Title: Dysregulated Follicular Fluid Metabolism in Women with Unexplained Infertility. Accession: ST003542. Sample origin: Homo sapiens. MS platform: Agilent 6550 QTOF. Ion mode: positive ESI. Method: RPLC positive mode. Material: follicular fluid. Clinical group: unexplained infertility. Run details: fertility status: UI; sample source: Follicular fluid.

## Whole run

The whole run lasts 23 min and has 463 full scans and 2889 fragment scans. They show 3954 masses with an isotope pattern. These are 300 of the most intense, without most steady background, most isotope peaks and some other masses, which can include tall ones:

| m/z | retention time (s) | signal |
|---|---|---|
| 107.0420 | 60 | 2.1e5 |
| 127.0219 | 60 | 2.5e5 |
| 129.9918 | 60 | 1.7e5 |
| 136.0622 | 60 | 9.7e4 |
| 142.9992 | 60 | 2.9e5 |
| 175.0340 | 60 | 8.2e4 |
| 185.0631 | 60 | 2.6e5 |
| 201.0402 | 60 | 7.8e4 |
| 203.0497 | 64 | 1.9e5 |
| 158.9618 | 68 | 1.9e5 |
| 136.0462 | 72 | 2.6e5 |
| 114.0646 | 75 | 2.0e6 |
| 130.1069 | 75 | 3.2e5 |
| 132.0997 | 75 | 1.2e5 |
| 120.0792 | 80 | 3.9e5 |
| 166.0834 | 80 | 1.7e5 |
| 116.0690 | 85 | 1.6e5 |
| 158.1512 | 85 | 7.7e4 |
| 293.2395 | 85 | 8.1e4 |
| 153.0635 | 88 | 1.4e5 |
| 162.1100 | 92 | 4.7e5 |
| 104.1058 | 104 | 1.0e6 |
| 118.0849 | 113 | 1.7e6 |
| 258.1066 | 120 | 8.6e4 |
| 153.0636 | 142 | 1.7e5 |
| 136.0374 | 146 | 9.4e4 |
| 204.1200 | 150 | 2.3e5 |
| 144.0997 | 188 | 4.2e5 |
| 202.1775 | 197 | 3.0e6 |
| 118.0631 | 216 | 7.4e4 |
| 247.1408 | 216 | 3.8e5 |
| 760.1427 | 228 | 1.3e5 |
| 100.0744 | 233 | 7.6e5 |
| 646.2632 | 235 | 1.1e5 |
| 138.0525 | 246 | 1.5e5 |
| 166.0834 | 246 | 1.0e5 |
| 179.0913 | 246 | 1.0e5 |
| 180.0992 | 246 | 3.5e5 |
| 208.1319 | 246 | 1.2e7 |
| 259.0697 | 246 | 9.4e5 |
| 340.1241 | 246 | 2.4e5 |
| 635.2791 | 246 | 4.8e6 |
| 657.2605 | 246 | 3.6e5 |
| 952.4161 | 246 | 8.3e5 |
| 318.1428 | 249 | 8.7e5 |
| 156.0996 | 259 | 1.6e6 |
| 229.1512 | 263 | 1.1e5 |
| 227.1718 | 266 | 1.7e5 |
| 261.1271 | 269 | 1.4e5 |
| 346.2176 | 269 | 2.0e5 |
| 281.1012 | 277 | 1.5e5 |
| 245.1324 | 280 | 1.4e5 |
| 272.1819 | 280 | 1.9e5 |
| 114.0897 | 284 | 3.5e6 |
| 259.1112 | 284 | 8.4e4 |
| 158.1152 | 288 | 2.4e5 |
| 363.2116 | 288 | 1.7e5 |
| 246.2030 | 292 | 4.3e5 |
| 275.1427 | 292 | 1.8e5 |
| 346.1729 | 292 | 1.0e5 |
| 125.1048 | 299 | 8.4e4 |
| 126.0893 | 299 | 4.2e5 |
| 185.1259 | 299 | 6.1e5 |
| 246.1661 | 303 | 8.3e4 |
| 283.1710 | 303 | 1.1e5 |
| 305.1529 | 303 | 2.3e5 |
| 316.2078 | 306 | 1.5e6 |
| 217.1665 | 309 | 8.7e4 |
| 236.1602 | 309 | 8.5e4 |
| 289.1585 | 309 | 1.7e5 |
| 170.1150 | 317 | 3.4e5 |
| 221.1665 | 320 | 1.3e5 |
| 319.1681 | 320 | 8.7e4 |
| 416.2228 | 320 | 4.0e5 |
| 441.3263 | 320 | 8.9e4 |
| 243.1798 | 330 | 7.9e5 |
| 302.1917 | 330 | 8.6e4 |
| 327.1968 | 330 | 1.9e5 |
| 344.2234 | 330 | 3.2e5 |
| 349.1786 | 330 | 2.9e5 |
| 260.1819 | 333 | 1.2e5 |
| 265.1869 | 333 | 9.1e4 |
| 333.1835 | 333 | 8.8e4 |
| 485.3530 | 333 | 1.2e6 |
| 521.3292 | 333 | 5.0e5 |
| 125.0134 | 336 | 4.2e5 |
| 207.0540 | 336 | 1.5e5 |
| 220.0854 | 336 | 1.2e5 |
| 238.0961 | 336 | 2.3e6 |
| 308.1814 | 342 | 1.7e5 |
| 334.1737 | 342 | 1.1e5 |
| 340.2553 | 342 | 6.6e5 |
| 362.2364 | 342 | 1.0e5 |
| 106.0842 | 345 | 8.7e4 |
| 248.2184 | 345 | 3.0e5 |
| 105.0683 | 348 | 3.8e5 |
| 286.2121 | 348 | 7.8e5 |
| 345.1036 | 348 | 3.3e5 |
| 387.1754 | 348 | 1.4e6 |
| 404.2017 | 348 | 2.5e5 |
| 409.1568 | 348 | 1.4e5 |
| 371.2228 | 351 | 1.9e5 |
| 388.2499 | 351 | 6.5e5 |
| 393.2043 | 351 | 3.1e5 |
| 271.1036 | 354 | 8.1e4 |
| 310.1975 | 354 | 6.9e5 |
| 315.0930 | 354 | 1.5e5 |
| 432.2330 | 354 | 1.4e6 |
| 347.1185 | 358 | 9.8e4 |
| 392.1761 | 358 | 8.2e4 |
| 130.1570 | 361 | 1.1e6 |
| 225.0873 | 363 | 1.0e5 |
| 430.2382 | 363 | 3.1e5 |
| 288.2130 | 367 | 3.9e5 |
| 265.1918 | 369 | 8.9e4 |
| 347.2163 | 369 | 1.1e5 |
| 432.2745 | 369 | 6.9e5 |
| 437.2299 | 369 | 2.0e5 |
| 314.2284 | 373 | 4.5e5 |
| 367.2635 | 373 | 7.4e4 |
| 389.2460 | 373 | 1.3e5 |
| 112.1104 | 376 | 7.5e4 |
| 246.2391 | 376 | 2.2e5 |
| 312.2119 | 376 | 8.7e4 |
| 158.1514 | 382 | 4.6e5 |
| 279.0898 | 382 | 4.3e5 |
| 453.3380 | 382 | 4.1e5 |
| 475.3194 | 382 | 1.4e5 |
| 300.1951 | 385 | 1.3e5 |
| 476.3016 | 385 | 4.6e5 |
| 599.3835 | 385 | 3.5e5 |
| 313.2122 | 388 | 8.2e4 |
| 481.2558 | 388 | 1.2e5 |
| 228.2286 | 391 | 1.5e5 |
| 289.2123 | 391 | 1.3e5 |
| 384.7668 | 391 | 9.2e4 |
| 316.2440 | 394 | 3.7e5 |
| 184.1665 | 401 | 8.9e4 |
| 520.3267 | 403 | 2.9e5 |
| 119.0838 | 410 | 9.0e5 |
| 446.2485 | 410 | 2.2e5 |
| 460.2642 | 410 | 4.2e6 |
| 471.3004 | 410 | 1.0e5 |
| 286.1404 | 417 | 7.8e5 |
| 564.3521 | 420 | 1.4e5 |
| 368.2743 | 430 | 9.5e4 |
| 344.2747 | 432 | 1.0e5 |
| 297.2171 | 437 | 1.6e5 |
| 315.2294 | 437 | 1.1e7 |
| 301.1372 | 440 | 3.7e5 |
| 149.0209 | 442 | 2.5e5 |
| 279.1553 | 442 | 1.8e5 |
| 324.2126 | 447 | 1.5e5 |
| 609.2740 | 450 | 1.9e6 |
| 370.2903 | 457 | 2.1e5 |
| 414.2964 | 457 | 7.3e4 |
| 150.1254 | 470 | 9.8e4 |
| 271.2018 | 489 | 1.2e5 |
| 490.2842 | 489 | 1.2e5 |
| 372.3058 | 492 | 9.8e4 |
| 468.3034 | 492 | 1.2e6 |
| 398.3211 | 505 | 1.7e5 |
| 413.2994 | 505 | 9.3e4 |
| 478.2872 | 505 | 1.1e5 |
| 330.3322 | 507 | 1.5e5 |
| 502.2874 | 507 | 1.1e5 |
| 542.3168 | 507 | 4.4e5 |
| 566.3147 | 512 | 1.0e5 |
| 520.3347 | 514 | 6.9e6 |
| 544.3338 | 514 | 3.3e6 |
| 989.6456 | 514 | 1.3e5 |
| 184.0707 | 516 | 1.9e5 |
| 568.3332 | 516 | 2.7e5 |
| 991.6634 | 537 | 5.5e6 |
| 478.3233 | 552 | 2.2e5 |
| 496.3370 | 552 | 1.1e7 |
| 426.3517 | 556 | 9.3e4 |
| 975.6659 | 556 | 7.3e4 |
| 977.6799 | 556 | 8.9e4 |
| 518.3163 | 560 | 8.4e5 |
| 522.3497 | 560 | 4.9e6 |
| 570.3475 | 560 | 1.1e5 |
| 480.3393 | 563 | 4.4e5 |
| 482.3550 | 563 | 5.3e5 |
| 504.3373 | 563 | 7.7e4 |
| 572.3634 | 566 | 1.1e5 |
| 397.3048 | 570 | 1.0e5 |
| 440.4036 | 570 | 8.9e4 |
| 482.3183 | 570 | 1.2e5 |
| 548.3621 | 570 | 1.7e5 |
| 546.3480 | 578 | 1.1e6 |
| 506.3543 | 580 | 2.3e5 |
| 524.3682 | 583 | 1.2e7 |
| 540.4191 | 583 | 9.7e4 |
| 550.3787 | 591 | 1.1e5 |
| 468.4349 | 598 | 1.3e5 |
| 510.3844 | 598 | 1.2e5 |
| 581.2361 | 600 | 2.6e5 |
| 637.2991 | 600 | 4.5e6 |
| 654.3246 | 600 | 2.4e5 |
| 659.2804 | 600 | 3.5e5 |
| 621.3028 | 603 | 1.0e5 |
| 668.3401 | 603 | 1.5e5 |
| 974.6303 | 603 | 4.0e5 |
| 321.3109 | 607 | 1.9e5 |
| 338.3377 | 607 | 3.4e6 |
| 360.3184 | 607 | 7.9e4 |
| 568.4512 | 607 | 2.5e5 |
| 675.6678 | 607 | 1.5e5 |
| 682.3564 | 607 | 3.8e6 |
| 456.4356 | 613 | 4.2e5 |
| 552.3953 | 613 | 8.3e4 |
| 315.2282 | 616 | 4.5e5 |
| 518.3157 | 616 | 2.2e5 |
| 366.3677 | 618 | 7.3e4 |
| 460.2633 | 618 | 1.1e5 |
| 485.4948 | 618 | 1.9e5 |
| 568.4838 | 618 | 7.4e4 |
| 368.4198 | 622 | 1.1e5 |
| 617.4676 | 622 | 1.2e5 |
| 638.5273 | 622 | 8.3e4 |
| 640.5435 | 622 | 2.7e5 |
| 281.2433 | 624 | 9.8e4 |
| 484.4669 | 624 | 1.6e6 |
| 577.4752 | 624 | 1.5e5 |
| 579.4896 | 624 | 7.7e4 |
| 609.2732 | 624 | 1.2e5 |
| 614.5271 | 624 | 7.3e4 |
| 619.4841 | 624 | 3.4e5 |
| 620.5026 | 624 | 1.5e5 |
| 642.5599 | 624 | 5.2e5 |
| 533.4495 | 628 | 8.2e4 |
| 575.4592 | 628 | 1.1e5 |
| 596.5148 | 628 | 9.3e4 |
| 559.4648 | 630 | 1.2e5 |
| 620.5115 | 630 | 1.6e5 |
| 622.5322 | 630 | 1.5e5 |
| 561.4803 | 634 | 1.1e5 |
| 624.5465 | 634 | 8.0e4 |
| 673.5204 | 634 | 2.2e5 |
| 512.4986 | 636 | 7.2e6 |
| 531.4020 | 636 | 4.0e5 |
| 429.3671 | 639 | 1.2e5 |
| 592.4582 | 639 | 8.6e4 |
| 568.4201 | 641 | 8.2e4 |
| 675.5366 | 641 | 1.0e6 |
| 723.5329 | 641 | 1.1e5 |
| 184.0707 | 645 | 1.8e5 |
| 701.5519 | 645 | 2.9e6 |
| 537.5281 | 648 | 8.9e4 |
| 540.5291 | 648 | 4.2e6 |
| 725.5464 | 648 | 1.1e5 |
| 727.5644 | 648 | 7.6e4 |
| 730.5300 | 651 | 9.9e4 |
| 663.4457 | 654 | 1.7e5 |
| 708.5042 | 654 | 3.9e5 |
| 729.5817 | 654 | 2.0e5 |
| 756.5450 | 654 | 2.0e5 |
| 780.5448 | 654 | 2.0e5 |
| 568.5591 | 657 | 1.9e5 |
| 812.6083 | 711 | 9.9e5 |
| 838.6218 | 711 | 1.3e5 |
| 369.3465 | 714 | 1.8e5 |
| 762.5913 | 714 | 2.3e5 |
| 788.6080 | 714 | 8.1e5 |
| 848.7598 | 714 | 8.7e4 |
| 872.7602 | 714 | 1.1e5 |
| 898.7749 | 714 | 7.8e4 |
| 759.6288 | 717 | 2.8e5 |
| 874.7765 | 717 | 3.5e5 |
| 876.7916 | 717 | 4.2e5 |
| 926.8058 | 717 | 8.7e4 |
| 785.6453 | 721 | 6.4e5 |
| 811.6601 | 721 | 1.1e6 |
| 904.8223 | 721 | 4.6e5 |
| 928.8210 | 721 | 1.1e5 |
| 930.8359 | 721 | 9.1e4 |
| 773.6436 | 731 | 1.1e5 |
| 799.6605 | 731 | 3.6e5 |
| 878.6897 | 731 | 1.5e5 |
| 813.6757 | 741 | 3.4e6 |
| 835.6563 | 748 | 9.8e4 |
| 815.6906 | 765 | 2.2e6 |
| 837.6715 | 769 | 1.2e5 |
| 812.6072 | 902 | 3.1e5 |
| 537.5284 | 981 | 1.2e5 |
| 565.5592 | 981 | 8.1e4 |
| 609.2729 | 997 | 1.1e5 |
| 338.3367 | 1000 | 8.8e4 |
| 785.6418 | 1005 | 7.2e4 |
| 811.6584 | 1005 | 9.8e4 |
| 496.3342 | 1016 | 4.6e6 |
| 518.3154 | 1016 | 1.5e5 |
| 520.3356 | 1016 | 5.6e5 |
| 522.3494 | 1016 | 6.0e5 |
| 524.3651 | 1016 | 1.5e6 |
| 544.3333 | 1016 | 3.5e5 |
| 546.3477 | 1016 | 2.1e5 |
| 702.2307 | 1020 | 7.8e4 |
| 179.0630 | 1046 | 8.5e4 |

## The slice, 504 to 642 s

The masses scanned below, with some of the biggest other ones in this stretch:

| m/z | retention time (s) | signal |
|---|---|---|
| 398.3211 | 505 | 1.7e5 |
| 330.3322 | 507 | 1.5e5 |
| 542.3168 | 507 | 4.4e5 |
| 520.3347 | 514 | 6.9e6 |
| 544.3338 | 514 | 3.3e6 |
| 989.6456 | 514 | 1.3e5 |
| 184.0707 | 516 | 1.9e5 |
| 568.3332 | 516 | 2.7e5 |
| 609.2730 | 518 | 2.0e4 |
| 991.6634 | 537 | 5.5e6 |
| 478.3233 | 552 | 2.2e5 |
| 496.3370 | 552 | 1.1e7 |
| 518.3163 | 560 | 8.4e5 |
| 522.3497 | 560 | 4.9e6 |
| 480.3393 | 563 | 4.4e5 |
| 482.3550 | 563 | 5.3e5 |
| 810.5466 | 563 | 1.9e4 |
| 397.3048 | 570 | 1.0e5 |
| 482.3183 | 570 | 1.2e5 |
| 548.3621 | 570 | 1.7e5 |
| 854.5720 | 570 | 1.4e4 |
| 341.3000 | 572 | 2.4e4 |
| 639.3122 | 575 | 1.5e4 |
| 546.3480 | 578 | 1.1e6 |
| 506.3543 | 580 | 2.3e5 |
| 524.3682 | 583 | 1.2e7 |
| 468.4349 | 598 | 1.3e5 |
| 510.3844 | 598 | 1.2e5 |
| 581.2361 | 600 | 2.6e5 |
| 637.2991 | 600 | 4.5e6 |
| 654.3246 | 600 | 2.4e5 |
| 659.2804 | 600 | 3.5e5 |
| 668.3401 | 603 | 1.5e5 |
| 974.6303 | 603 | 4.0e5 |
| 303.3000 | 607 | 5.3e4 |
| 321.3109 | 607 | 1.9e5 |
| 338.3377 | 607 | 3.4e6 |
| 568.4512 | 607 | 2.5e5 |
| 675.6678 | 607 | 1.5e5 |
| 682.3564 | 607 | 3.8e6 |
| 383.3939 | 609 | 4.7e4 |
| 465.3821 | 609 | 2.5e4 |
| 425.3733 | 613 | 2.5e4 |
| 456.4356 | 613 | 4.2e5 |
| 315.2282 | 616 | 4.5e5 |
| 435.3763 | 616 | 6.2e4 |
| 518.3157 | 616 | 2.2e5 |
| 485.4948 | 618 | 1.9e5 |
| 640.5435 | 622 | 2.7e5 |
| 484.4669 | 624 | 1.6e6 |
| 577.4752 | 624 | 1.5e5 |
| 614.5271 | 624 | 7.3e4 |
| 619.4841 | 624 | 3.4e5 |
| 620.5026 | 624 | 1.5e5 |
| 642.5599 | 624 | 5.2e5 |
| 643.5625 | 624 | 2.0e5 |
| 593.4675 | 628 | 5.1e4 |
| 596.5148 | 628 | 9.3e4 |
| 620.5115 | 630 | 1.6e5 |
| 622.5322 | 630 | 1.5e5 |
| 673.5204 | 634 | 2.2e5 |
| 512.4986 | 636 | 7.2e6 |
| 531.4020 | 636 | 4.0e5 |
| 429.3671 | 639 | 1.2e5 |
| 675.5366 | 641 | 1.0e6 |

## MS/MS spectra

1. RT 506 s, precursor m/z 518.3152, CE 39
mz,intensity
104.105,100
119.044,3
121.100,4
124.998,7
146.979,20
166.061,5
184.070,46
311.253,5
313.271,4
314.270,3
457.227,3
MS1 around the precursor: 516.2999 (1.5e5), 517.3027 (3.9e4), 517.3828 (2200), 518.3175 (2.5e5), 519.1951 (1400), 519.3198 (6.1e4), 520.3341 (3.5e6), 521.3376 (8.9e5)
Tentatively the lipid LPC 16:0 (C24H50NO7P, [M+Na]+). This ion alone may not settle the call.
Assigned peaks: 104.105 = C5H14NO+; 121.100 = C9H13+; 311.253 = C17H36NaO3+; 313.271 = C19H37O3+

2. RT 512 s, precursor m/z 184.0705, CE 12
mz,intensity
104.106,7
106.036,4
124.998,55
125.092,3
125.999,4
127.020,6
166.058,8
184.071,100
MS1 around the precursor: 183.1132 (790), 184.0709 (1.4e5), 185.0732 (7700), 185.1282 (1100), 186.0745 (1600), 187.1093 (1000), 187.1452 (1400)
Mass differences fit C3H9N to 124.998. Ranked ion formulas (unconfirmed): C7H10N3O3+, score 0.80. Top candidate: [M+H]+ of C7H9N3O3. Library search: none.

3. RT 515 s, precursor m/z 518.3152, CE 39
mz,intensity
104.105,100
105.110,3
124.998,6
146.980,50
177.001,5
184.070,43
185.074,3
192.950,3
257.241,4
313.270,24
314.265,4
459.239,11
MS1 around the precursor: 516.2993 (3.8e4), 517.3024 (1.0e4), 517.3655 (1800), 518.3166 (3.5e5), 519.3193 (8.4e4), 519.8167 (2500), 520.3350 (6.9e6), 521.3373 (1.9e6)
The ion is C24H50NNaO7P+. Likely class: Glycerophospholipids.
Assigned peaks: 146.980 = C2H5NaO4P+; 313.270 = C19H37O3+

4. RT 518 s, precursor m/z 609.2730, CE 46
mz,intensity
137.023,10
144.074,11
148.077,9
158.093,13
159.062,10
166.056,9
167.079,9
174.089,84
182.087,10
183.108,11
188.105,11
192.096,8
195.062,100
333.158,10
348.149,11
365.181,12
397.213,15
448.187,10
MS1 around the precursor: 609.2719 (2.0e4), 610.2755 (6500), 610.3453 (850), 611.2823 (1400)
The ion is C33H41N2O9+. This scan alone may not settle the call.

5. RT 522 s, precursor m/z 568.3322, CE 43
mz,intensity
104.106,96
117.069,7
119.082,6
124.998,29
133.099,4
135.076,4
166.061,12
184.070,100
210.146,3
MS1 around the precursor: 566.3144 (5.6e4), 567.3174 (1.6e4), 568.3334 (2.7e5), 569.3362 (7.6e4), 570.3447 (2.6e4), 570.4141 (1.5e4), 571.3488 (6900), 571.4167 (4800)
The ion is C30H51NO7P+.
Assigned peaks: 104.106 = C5H14NO+; 117.069 = C9H9+; 124.998 = C2H6O4P+; 166.061 = C5H13NO3P+

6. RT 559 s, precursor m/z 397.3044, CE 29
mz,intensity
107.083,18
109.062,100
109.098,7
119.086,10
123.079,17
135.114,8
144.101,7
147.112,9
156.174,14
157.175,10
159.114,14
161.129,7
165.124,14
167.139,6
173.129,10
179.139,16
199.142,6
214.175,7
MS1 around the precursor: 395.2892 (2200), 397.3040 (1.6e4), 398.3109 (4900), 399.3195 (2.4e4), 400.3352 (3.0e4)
Small ions: 156.174 C10H22N+, 147.112 C6H15N2O2+, 144.101 C7H14NO2+. Ranked ion formulas (unconfirmed): C25H42NaO2+, score 0.21. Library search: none.

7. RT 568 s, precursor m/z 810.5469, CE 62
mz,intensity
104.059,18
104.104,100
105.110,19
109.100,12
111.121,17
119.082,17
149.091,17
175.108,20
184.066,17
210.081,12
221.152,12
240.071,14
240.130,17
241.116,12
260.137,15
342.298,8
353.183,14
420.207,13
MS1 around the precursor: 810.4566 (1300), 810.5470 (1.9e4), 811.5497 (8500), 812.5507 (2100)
Small ions: 149.091 C5H13N2O3+, 109.100 C8H13+. Formula: undetermined. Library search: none.

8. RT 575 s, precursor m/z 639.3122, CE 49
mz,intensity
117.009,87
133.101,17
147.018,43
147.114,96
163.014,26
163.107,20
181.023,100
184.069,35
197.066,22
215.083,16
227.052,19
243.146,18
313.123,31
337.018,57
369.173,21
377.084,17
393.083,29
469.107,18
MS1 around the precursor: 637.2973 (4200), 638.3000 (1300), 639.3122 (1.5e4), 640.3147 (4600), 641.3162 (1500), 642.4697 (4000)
Formula: undetermined. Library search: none.

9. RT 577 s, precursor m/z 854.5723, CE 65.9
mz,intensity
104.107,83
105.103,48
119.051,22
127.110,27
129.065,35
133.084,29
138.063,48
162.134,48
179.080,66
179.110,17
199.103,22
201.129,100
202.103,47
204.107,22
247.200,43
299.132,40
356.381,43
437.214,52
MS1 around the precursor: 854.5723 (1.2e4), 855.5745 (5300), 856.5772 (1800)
Small ions: 129.065 C5H9N2O2+, 104.107 C5H14NO+. Formula: undetermined. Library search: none.

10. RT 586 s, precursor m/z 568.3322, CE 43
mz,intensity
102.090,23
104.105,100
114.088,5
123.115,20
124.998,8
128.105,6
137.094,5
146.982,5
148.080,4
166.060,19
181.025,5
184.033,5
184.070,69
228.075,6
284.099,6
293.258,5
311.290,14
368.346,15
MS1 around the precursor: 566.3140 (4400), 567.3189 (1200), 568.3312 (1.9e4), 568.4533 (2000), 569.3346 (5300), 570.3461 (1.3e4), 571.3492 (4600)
Tentative composition C30H51NO7P+. This scan alone may not settle the call.

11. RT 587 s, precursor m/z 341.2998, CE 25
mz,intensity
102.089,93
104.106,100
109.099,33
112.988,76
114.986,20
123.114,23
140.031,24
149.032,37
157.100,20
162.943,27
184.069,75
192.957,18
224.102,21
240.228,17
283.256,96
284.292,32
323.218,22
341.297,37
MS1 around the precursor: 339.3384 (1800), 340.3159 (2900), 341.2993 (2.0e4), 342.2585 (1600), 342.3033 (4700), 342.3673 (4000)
Small ions: 104.106 C5H14NO+. Formula: undetermined. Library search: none.

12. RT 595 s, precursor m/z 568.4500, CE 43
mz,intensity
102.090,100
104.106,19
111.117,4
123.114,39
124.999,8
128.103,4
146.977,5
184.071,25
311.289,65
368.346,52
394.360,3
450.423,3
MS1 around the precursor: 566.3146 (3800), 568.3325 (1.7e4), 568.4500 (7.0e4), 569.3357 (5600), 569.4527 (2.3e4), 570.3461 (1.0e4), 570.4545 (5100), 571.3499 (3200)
The ion is C33H62NO6+. This scan alone may not settle the call.

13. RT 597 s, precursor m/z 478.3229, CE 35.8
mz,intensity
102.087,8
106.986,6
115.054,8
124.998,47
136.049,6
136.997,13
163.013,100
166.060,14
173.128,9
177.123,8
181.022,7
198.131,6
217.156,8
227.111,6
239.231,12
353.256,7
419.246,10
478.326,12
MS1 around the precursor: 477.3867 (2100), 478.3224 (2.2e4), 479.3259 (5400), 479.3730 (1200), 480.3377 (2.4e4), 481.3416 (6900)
Small ions: 115.054 C9H7+. Formula: undetermined. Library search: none.

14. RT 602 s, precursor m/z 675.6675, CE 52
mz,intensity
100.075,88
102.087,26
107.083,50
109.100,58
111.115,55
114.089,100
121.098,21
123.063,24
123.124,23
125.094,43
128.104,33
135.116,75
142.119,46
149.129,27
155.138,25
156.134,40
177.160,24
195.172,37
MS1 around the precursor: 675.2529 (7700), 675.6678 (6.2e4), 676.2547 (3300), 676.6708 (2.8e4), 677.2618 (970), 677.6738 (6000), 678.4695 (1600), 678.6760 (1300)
Tentative composition C44H87N2O2+. This ion alone may not settle the call. Much of the strong signal is not assigned to this ion.

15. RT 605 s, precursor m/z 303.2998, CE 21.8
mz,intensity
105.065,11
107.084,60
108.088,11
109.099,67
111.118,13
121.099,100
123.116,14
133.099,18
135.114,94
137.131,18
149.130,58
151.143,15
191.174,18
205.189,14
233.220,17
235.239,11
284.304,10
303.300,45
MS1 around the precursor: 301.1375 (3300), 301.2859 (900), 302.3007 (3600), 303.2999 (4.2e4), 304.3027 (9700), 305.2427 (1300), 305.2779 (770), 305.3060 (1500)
Small ions: 105.065 C3H9N2O2+. Formula: undetermined. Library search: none.

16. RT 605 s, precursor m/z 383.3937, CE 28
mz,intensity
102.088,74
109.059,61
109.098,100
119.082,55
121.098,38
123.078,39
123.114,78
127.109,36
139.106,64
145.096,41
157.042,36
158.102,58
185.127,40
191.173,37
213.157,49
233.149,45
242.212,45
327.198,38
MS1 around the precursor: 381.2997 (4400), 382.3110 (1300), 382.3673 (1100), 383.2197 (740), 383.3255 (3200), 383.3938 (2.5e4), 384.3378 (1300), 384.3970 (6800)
Small ions: 145.096 C6H13N2O2+. Formula: undetermined. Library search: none.

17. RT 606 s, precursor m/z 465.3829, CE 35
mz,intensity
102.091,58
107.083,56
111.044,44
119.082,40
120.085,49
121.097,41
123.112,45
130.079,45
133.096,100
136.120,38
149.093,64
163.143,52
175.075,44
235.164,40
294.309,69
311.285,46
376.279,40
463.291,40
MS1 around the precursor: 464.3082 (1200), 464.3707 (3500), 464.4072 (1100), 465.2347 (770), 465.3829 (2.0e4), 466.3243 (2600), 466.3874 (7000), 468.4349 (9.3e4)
Small ions: 111.044 C6H7O2+. Formula: undetermined. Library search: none.

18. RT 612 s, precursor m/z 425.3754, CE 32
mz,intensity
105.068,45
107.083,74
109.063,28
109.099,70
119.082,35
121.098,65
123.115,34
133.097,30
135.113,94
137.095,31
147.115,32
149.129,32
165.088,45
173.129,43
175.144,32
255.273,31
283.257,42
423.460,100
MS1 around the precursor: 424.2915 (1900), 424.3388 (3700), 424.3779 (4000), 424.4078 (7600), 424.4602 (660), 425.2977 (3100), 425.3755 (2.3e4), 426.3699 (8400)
The ion is C30H49O+. Much of the strong signal is not assigned to this ion.

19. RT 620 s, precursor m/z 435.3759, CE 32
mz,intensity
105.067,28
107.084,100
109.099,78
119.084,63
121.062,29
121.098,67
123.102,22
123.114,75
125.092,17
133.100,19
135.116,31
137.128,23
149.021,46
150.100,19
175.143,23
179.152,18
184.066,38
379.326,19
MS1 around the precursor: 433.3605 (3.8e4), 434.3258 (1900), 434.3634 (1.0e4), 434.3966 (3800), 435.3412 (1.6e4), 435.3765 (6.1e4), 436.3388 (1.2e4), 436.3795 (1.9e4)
Small ions: 135.116 C10H15+, 133.100 C10H13+, 119.084 C9H11+. Formula: undetermined. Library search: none.

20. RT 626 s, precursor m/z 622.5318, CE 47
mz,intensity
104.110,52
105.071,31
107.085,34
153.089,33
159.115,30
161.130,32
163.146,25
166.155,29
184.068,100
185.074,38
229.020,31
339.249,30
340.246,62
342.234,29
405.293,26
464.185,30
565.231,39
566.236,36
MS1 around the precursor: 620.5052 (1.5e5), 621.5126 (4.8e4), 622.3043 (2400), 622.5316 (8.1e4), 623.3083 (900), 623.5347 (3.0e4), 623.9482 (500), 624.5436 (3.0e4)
Tentative composition C38H72NO5+. This scan alone may not settle the call. Much of the strong signal is not assigned to this ion.

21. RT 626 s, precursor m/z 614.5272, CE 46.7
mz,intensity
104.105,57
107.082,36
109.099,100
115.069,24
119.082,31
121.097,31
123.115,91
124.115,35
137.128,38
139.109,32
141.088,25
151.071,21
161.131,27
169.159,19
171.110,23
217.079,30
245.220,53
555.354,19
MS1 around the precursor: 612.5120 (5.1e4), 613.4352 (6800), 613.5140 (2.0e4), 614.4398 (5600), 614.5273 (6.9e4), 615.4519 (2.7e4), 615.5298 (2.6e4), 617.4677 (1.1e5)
Small ions: 161.131 C12H17+, 109.099 C8H13+, 104.105 C5H14NO+. Formula: undetermined. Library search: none.

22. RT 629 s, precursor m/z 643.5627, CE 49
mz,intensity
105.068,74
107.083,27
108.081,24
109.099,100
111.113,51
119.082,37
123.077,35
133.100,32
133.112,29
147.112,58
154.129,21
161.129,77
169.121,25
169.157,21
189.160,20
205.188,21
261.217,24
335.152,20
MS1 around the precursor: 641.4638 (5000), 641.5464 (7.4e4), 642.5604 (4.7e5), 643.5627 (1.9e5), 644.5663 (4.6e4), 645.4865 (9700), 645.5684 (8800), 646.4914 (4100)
Tentative composition C42H75O4+. Much of the strong signal is not assigned to this ion.

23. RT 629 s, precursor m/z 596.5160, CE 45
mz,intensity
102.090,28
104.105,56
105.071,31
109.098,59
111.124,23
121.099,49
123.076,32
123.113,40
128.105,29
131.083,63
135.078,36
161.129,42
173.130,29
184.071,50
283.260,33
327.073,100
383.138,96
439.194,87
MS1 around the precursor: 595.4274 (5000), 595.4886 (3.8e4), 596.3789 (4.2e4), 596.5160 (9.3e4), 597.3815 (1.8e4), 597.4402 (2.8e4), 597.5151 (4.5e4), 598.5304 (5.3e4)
Formula: undetermined. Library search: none.

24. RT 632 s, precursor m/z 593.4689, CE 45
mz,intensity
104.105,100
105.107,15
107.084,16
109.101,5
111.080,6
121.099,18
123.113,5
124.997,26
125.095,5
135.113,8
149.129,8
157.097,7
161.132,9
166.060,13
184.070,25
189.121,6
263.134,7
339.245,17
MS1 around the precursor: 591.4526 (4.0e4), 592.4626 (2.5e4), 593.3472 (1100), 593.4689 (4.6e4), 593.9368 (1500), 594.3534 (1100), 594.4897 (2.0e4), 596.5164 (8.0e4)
Tentatively the lipid LPC O-24:1 (C32H66NO6P, [M+H]+). The selected precursor is its M+1 isotope peak.

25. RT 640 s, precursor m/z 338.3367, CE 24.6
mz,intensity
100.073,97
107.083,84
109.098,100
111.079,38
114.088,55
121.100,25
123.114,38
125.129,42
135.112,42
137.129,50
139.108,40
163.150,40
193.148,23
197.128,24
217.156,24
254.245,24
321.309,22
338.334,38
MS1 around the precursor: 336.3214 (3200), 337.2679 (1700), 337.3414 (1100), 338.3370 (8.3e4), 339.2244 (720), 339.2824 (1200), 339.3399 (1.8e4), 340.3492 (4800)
Mass differences fit NH3 to 321.309. Small ions: 121.100 C9H13+. Formula: undetermined. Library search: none.

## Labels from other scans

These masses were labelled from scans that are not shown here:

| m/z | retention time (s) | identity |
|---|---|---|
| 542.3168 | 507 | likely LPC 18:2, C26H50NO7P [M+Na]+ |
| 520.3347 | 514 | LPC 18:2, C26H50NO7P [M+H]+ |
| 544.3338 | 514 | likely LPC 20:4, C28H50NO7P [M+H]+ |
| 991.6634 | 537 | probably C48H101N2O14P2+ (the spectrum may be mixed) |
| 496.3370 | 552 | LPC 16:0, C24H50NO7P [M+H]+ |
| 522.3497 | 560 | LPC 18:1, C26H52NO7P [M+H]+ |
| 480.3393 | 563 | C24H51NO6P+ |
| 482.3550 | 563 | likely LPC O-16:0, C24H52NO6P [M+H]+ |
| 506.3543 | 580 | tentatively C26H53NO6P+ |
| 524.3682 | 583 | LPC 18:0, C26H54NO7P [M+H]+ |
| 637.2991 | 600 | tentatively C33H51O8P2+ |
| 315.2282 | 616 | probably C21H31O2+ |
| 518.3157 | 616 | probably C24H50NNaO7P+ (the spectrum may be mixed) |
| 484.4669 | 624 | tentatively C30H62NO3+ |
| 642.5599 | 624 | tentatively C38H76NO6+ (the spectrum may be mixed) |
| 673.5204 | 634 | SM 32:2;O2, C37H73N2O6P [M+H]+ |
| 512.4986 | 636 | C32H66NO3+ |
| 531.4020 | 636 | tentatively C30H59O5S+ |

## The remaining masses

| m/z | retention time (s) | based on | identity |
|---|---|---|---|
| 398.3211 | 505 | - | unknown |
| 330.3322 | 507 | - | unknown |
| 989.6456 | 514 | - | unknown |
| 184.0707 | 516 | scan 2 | unknown |
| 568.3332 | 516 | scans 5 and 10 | C30H51NO7P+ |
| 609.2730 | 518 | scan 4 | probably C33H41N2O9+ |
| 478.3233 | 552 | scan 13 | unknown |
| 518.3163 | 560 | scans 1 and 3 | tentatively LPC 16:0, C24H50NO7P [M+Na]+ |
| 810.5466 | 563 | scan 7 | unknown |
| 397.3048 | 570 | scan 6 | unknown |
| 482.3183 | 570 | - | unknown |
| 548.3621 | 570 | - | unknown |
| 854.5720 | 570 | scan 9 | unknown |
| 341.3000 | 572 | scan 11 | unknown |
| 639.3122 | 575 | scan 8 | unknown |
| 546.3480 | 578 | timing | probably [M+Na]+ of the molecule that gives 524.3682 (LPC 18:0) |
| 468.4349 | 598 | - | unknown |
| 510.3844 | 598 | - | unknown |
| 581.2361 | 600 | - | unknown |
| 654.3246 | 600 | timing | probably [M+NH4]+ of the molecule that gives 637.2991 (tentatively C33H50O8P2) |
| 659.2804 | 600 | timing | probably [M+Na]+ of the molecule that gives 637.2991 (tentatively C33H50O8P2) |
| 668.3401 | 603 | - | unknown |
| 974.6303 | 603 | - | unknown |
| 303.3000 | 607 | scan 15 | unknown |
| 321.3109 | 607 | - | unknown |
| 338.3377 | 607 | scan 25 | unknown |
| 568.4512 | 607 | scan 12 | probably C33H62NO6+ |
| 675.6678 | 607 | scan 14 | tentatively C44H87N2O2+ (the spectrum may be mixed) |
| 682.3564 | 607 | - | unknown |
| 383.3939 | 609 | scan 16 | unknown |
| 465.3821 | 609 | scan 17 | unknown |
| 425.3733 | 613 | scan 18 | probably C30H49O+ (the spectrum may be mixed) |
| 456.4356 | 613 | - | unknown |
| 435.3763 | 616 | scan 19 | unknown |
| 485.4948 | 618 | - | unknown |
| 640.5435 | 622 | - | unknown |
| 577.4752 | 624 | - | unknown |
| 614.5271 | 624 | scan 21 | unknown |
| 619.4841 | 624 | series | probably an ethoxylated polymer, one of a series with steps of C2H4O |
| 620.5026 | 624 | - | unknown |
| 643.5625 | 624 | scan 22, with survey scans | probably an isotope peak of 642.5599, and not the ion that its scan alone suggests |
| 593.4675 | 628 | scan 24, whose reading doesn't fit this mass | unknown |
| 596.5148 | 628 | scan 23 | unknown |
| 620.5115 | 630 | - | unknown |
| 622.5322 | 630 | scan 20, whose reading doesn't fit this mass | unknown |
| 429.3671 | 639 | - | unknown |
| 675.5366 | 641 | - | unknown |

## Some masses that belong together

- At 583 s, 2 masses probably come from one molecule, LPC 18:0 (C26H54NO7P): 524.3682 [M+H]+ and 546.3480 [M+Na]+.
- At 600 s, 3 masses probably come from one molecule, C33H50O8P2: 637.2991 [M+H]+, 659.2804 [M+Na]+ and 654.3246 [M+NH4]+.